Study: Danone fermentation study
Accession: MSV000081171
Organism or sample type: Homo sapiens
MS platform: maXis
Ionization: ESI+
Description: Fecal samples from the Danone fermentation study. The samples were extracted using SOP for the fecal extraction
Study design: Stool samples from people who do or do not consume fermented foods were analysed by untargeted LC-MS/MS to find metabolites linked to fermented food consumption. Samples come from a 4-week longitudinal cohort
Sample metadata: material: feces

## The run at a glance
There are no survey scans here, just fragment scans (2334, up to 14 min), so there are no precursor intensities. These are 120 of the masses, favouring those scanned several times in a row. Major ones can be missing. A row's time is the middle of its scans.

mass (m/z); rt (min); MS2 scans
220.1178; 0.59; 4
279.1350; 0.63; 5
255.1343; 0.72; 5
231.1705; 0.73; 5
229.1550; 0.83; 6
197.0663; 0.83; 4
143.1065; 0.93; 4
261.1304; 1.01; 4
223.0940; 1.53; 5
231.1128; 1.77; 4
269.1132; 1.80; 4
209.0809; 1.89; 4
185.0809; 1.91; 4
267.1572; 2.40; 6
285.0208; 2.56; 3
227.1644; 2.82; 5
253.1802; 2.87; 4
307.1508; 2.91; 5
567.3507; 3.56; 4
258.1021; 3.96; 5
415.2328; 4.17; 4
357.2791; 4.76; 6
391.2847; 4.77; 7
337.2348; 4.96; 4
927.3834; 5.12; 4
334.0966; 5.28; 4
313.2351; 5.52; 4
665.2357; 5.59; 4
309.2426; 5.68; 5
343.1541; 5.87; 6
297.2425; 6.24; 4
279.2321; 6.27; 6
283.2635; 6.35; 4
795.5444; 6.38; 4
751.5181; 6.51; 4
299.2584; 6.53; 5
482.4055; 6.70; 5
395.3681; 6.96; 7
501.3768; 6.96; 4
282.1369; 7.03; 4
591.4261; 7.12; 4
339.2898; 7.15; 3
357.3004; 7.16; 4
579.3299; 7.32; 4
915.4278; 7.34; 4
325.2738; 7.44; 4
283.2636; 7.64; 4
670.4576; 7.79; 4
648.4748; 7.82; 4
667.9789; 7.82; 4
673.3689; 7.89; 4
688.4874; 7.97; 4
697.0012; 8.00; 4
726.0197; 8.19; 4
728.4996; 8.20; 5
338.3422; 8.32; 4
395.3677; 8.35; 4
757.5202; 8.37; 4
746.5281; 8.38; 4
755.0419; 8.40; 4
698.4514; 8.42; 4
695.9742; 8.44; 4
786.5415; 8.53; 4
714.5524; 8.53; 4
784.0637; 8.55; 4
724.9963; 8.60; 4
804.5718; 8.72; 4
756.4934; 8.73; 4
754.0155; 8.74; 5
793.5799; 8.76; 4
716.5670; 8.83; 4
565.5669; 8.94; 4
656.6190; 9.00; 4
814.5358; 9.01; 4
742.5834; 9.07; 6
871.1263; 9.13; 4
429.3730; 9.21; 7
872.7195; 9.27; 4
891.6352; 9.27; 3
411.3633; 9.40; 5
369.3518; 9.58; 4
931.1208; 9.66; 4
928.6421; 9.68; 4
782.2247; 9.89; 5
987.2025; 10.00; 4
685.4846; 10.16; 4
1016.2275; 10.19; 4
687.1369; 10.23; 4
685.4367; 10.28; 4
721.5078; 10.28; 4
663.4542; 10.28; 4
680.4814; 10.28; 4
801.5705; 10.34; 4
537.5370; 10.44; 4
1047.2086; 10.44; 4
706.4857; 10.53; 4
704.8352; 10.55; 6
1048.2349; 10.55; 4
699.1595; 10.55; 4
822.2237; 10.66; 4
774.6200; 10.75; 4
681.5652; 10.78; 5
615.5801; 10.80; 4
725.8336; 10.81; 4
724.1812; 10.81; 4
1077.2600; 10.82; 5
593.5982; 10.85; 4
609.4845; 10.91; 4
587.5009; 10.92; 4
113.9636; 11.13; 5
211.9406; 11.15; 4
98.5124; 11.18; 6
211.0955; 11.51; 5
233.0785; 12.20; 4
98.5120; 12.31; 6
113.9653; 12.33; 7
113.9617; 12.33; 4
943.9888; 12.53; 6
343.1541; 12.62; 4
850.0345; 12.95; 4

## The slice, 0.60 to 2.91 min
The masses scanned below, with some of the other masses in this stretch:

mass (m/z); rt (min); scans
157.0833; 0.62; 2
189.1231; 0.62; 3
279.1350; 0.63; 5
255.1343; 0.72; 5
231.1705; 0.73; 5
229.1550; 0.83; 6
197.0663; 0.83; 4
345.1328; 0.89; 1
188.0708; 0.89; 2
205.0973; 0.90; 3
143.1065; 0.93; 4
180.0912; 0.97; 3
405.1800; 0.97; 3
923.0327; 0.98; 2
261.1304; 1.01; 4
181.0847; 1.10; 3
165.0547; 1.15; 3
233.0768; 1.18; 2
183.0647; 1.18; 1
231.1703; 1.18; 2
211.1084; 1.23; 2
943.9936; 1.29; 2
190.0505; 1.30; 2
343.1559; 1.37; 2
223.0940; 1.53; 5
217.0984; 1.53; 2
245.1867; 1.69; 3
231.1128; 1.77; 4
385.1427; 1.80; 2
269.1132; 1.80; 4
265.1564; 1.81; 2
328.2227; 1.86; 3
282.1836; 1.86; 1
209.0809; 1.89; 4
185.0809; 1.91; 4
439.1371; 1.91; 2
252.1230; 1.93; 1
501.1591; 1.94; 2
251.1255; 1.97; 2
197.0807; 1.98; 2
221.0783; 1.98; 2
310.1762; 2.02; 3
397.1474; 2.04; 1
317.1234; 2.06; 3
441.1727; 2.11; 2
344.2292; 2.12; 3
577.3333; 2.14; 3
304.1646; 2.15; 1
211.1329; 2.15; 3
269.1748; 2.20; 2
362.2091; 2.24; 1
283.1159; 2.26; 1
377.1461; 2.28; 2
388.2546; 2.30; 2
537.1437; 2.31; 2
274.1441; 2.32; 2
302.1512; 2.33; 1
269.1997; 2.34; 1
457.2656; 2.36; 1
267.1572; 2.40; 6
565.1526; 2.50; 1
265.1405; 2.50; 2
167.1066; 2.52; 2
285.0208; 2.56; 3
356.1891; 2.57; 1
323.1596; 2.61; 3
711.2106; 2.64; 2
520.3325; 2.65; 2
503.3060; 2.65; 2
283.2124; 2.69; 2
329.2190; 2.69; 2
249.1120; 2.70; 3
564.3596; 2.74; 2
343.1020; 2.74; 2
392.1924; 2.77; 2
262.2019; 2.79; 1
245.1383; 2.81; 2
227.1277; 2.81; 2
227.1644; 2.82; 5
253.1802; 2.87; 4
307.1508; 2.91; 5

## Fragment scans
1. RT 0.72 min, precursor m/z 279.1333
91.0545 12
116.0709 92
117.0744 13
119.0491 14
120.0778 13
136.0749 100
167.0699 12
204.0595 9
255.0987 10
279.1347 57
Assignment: [M+H]+ of C14H18N2O4; probably tyrosyl-proline, NC(Cc1ccc(O)cc1)C(=O)N1CCCC1C(=O)O or a near isomer. (p = 0.74). Likely class: Carboxylic acids and derivatives.
Ranked candidates for C14H18N2O4 [M+H]+: tyrosyl-proline, NC(Cc1ccc(O)cc1)C(=O)N1CCCC1C(=O)O 23% | something else 77%

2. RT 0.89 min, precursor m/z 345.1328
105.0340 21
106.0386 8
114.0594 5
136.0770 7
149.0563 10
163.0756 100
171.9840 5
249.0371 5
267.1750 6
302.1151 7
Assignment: Likely formula C19H20O6 ([M+H]+, ion C19H21O6+). (p = 0.77)

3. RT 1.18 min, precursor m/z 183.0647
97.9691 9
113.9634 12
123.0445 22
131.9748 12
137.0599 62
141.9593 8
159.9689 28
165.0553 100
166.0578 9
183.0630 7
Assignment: Neutral losses: CH2O2 to 137.0599, C2H4O2 to 123.0445. Likely formula C9H10O4 ([M+H]+, ion C9H11O4+). A better scan would help confirm this. (p = 0.91).
Ranked candidates for C9H10O4 [M+H]+: 3,5-Dihydroxyphenylpropionoic acid, O=C(O)CCc1cc(O)cc(O)c1 23% | Dihydrocaffeic acid, O=C(O)CCc1ccc(O)c(O)c1 17% | 4-Hydroxyphenyllactic acid, CC(O)(C(=O)O)c1ccc(O)cc1 6% | O=C(O)CCc1ccc(O)cc1O 4% | something else 50%

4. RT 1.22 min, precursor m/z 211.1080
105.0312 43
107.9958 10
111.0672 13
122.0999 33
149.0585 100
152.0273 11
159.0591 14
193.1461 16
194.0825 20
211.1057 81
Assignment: Neutral losses: NH3 to 194.0825. No confident formula. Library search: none.

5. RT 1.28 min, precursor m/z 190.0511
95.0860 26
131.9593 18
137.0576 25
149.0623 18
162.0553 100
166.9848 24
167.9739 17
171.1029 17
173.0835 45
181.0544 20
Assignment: Neutral losses: CO to 162.0553. No confident formula. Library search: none.

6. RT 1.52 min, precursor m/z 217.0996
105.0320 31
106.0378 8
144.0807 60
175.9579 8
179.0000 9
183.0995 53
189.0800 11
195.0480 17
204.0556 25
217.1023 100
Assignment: No confident formula. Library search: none.

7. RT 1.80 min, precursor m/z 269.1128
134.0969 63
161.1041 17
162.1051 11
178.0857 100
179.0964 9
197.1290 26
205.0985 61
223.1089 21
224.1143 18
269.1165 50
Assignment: Small ions: 134.0969 C9H12N+. No confident formula. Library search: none.

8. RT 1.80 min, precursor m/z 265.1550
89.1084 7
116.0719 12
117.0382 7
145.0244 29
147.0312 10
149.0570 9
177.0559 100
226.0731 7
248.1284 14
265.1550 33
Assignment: Neutral losses: NH3 to 248.1284. The ion is C14H21N2O3+.

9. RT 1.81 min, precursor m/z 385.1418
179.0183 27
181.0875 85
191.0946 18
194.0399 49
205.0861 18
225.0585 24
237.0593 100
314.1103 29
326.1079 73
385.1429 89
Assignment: Ion formula probably C17H25N2O6S+. A better scan would help confirm this.

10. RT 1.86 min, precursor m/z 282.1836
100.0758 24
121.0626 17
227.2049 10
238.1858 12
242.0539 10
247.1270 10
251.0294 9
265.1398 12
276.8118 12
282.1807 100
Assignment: Small ions: 100.0758 C5H10NO+. No confident formula. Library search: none.

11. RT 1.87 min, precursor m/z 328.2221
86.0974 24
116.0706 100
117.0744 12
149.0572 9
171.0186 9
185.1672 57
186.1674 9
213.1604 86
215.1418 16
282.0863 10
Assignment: Ion formula probably C16H30N3O4+. (p = 0.53).
Ranked candidates for C16H29N3O4 [M+H]+: Ile-Val-Pro, CCC(C)C(N)C(=O)NC(C(=O)N1CCCC1C(=O)O)C(C)C 19% | Leu-Val-Pro, CC(C)CC(N)C(=O)NC(C(=O)N1CCCC1C(=O)O)C(C)C 8% | Val-Leu-Pro, CC(C)CC(NC(=O)C(N)C(C)C)C(=O)N1CCCC1C(=O)O 6% | Val-Ile-Pro, CCC(C)C(NC(=O)C(N)C(C)C)C(=O)N1CCCC1C(=O)O 6% | something else 61%

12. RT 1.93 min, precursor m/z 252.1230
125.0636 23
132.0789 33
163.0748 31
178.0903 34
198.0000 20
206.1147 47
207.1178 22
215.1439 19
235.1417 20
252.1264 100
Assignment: Ion formula probably C13H18NO4+.

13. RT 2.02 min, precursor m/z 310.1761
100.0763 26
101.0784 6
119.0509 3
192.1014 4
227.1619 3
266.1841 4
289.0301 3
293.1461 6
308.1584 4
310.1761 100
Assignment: Ion formula probably C15H24N3O4+. (p = 0.57)

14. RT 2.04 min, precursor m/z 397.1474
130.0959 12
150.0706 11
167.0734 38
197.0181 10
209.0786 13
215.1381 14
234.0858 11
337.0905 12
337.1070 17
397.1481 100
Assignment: No confident formula. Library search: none.

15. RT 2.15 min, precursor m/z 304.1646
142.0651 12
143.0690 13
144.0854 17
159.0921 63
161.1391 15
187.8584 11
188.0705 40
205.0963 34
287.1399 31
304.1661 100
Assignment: [M+H]+ of C16H21N3O3; a weak lead is Val-trp, CC(C)C(N)C(=O)NC(Cc1c[nH]c2ccccc12)C(=O)O or something close to it.

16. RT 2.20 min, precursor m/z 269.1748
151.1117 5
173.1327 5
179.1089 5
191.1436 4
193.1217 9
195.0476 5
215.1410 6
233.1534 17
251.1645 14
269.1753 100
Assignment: Likely formula C15H24O4 ([M+H]+, ion C15H25O4+). (p = 0.86).
Ranked candidates for C15H24O4 [M+H]+: Deoxydihydro-artemisinin, CC1CCC2C(C)C(O)OC3OC4(C)CCC1C32O4 10% | CC1CCC2C(C)COC3OC4(C)CCC1C32OO4 3% | something else 87%

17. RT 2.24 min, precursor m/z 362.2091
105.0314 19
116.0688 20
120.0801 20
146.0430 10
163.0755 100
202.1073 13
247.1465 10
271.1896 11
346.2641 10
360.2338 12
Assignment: Small ions: 120.0801 C8H10N+. Ranked ion formulas (unconfirmed): C17H33NO5P+, score 0.36. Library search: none.

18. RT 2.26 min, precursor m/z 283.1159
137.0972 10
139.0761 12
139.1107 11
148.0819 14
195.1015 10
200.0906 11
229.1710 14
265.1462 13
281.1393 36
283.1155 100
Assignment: No confident formula. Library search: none.

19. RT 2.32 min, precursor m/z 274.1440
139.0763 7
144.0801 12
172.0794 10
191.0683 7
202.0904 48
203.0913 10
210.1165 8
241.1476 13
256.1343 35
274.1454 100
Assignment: Neutral losses: H2O to 256.1343. Ion formula probably C16H20NO3+.

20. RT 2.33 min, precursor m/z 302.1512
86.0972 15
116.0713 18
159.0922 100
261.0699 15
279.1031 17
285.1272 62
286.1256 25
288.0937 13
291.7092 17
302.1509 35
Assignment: Ion formula probably C16H20N3O3+. A better scan would help confirm this.

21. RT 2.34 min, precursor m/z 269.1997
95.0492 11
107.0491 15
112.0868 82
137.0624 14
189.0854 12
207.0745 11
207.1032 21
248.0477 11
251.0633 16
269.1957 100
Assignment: No confident formula. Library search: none.

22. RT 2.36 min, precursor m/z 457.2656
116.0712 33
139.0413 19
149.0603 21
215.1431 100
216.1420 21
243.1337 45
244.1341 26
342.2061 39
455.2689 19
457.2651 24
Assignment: Ion formula probably C21H37N4O7+. (p = 0.58)

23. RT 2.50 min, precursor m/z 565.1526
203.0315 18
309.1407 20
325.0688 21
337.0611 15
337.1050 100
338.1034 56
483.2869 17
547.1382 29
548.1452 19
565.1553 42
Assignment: Ion formula probably C26H29O14+. A better scan would help confirm this.

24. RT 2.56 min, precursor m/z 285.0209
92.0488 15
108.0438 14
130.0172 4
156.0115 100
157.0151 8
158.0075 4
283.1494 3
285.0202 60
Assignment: Putatively Sulfachloropyridazine (C10H9ClN4O2S, [M+H]+): Nc1ccc(S(=O)(=O)Nc2ccc(Cl)nn2)cc1 Ambiguous: Sulfaclozine (Nc1ccc(S(=O)(=O)Nc2cncc(Cl)n2)cc1) fits too. Class: Benzenoids > Benzene and substituted derivatives.

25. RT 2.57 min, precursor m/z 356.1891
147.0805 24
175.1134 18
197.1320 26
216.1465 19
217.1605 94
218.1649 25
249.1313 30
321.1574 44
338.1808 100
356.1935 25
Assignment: No confident formula. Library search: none.

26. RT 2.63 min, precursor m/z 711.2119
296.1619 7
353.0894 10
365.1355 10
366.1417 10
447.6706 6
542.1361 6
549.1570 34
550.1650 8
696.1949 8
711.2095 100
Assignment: The ion is C30H40NaO18+. (p = 0.93).
Ranked candidates for C30H40O18 [M+Na]+: C=CC1C(OC2OC(CO)C(O)C(O)C2O)OC=C(C(=O)O)C1CCOC(=O)c1ccc(OC2OC(CO)C(O)C(O)C2O)c(OC)c1 10% | something else 90%

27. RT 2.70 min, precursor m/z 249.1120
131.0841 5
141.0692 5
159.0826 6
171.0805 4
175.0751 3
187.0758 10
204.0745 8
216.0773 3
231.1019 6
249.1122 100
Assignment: The ion is C14H17O4+. (p = 1.00)

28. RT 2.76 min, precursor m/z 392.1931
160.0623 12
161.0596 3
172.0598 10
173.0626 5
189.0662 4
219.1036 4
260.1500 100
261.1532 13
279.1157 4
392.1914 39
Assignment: Likely formula C18H25N5O5 ([M+H]+, ion C18H26N5O5+). (p = 0.93). Likely class: Purine nucleosides.
Ranked candidates for C18H25N5O5 [M+H]+: CCCCCC(O)c1cnc2c3ncn(C4OC(CO)C(O)C4O)c3ncn12 (in silico) 19% | CCCCCC(O)C#Cc1nc(N)c2ncn(C3OC(CO)C(O)C3O)c2n1 12% | something else 69%

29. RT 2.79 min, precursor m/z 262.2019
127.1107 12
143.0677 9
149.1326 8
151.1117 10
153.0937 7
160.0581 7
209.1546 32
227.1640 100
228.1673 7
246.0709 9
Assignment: Neutral losses: H2O + NH3 to 227.1640. Ion formula probably C13H28NO4+. (p = 0.90)

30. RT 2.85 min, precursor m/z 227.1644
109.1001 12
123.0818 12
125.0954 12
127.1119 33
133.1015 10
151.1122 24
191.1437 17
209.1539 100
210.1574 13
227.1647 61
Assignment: The ion is C13H23O3+. (p = 1.00)

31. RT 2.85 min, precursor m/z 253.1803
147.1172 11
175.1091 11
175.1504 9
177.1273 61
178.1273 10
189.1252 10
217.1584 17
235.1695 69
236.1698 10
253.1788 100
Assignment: The ion is C15H25O3+. (p = 0.99)

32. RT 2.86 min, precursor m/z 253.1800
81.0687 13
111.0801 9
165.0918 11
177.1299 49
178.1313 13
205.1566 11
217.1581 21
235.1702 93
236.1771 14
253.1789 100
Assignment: The ion is C15H25O3+. (p = 1.00)

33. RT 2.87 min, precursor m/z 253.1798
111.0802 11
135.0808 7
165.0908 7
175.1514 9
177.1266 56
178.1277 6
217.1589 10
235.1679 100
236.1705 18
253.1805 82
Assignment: Neutral losses: 2 H2O to 217.1589. The ion is C15H25O3+.

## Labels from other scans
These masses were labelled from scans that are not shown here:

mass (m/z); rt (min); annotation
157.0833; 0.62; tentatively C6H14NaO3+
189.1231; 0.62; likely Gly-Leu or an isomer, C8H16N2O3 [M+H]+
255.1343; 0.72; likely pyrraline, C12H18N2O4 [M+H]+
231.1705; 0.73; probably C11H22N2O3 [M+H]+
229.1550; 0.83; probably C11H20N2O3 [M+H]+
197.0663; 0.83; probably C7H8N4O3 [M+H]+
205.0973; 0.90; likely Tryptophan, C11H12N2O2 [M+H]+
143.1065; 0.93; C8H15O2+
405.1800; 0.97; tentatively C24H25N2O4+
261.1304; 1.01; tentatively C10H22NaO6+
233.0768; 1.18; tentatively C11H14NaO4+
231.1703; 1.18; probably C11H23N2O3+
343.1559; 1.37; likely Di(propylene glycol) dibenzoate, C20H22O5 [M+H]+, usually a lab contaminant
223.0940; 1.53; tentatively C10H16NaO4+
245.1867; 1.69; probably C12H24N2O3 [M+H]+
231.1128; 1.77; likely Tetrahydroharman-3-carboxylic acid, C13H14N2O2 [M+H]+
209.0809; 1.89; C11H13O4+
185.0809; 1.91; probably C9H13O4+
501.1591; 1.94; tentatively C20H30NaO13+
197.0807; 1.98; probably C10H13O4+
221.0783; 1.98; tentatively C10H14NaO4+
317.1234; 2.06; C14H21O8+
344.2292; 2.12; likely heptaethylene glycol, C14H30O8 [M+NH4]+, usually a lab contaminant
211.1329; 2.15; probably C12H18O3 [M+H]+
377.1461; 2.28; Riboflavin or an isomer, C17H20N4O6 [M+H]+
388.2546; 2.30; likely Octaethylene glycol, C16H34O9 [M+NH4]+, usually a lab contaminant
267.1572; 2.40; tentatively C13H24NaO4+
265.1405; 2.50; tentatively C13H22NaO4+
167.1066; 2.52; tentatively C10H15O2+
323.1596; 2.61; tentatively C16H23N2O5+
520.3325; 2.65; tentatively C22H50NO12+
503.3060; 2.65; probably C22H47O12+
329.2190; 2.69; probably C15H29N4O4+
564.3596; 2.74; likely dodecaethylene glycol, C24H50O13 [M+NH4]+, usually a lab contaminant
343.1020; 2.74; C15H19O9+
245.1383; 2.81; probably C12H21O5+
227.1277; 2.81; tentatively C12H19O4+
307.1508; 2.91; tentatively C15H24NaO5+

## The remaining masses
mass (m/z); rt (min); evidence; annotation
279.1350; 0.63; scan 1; likely tyrosyl-proline or an isomer, C14H18N2O4 [M+H]+
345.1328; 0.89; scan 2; probably C19H20O6 [M+H]+
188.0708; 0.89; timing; probably [M+H-NH3]+ of the molecule that gives 205.0973 (likely Tryptophan)
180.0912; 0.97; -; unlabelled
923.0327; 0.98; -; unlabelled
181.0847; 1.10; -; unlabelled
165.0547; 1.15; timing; probably [M+H-H2O]+ of the molecule that gives 183.0647 (C9H10O4)
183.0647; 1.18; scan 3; probably C9H10O4 [M+H]+
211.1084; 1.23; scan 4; unlabelled
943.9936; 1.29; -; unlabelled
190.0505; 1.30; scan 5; unlabelled
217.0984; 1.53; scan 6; unlabelled
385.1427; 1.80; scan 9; tentatively C17H25N2O6S+
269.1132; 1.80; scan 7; unlabelled
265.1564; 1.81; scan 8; probably C14H21N2O3+
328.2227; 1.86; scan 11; tentatively C16H30N3O4+
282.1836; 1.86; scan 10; unlabelled
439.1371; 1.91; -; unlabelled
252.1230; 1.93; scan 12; tentatively C13H18NO4+
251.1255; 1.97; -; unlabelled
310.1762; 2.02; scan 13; tentatively C15H24N3O4+
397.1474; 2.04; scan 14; unlabelled
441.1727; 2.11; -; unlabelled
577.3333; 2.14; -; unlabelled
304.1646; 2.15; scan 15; tentatively Val-trp or an isomer, C16H21N3O3 [M+H]+
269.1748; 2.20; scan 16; probably C15H24O4 [M+H]+
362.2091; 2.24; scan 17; unlabelled
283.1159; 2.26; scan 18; unlabelled
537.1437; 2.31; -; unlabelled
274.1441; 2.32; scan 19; tentatively C16H20NO3+
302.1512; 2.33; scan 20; tentatively C16H20N3O3+
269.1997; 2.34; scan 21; unlabelled
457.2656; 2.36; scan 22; tentatively C21H37N4O7+
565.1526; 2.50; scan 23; tentatively C26H29O14+
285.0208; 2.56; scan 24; putatively Sulfachloropyridazine or an isomer, C10H9ClN4O2S [M+H]+, often an added standard
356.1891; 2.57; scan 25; unlabelled
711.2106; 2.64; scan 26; C30H40NaO18+
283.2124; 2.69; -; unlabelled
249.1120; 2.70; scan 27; C14H17O4+
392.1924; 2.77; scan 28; probably C18H25N5O5 [M+H]+
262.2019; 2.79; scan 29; tentatively C13H28NO4+
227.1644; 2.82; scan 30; C13H23O3+
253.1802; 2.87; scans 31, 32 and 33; C15H25O3+

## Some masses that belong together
- At 0.90 min, 2 masses probably come from one molecule, likely Tryptophan (C11H12N2O2): 205.0973 [M+H]+ and 188.0708 [M+H-NH3]+.
- At 1.18 min, 2 masses probably come from one molecule, C9H10O4: 183.0647 [M+H]+ and 165.0547 [M+H-H2O]+.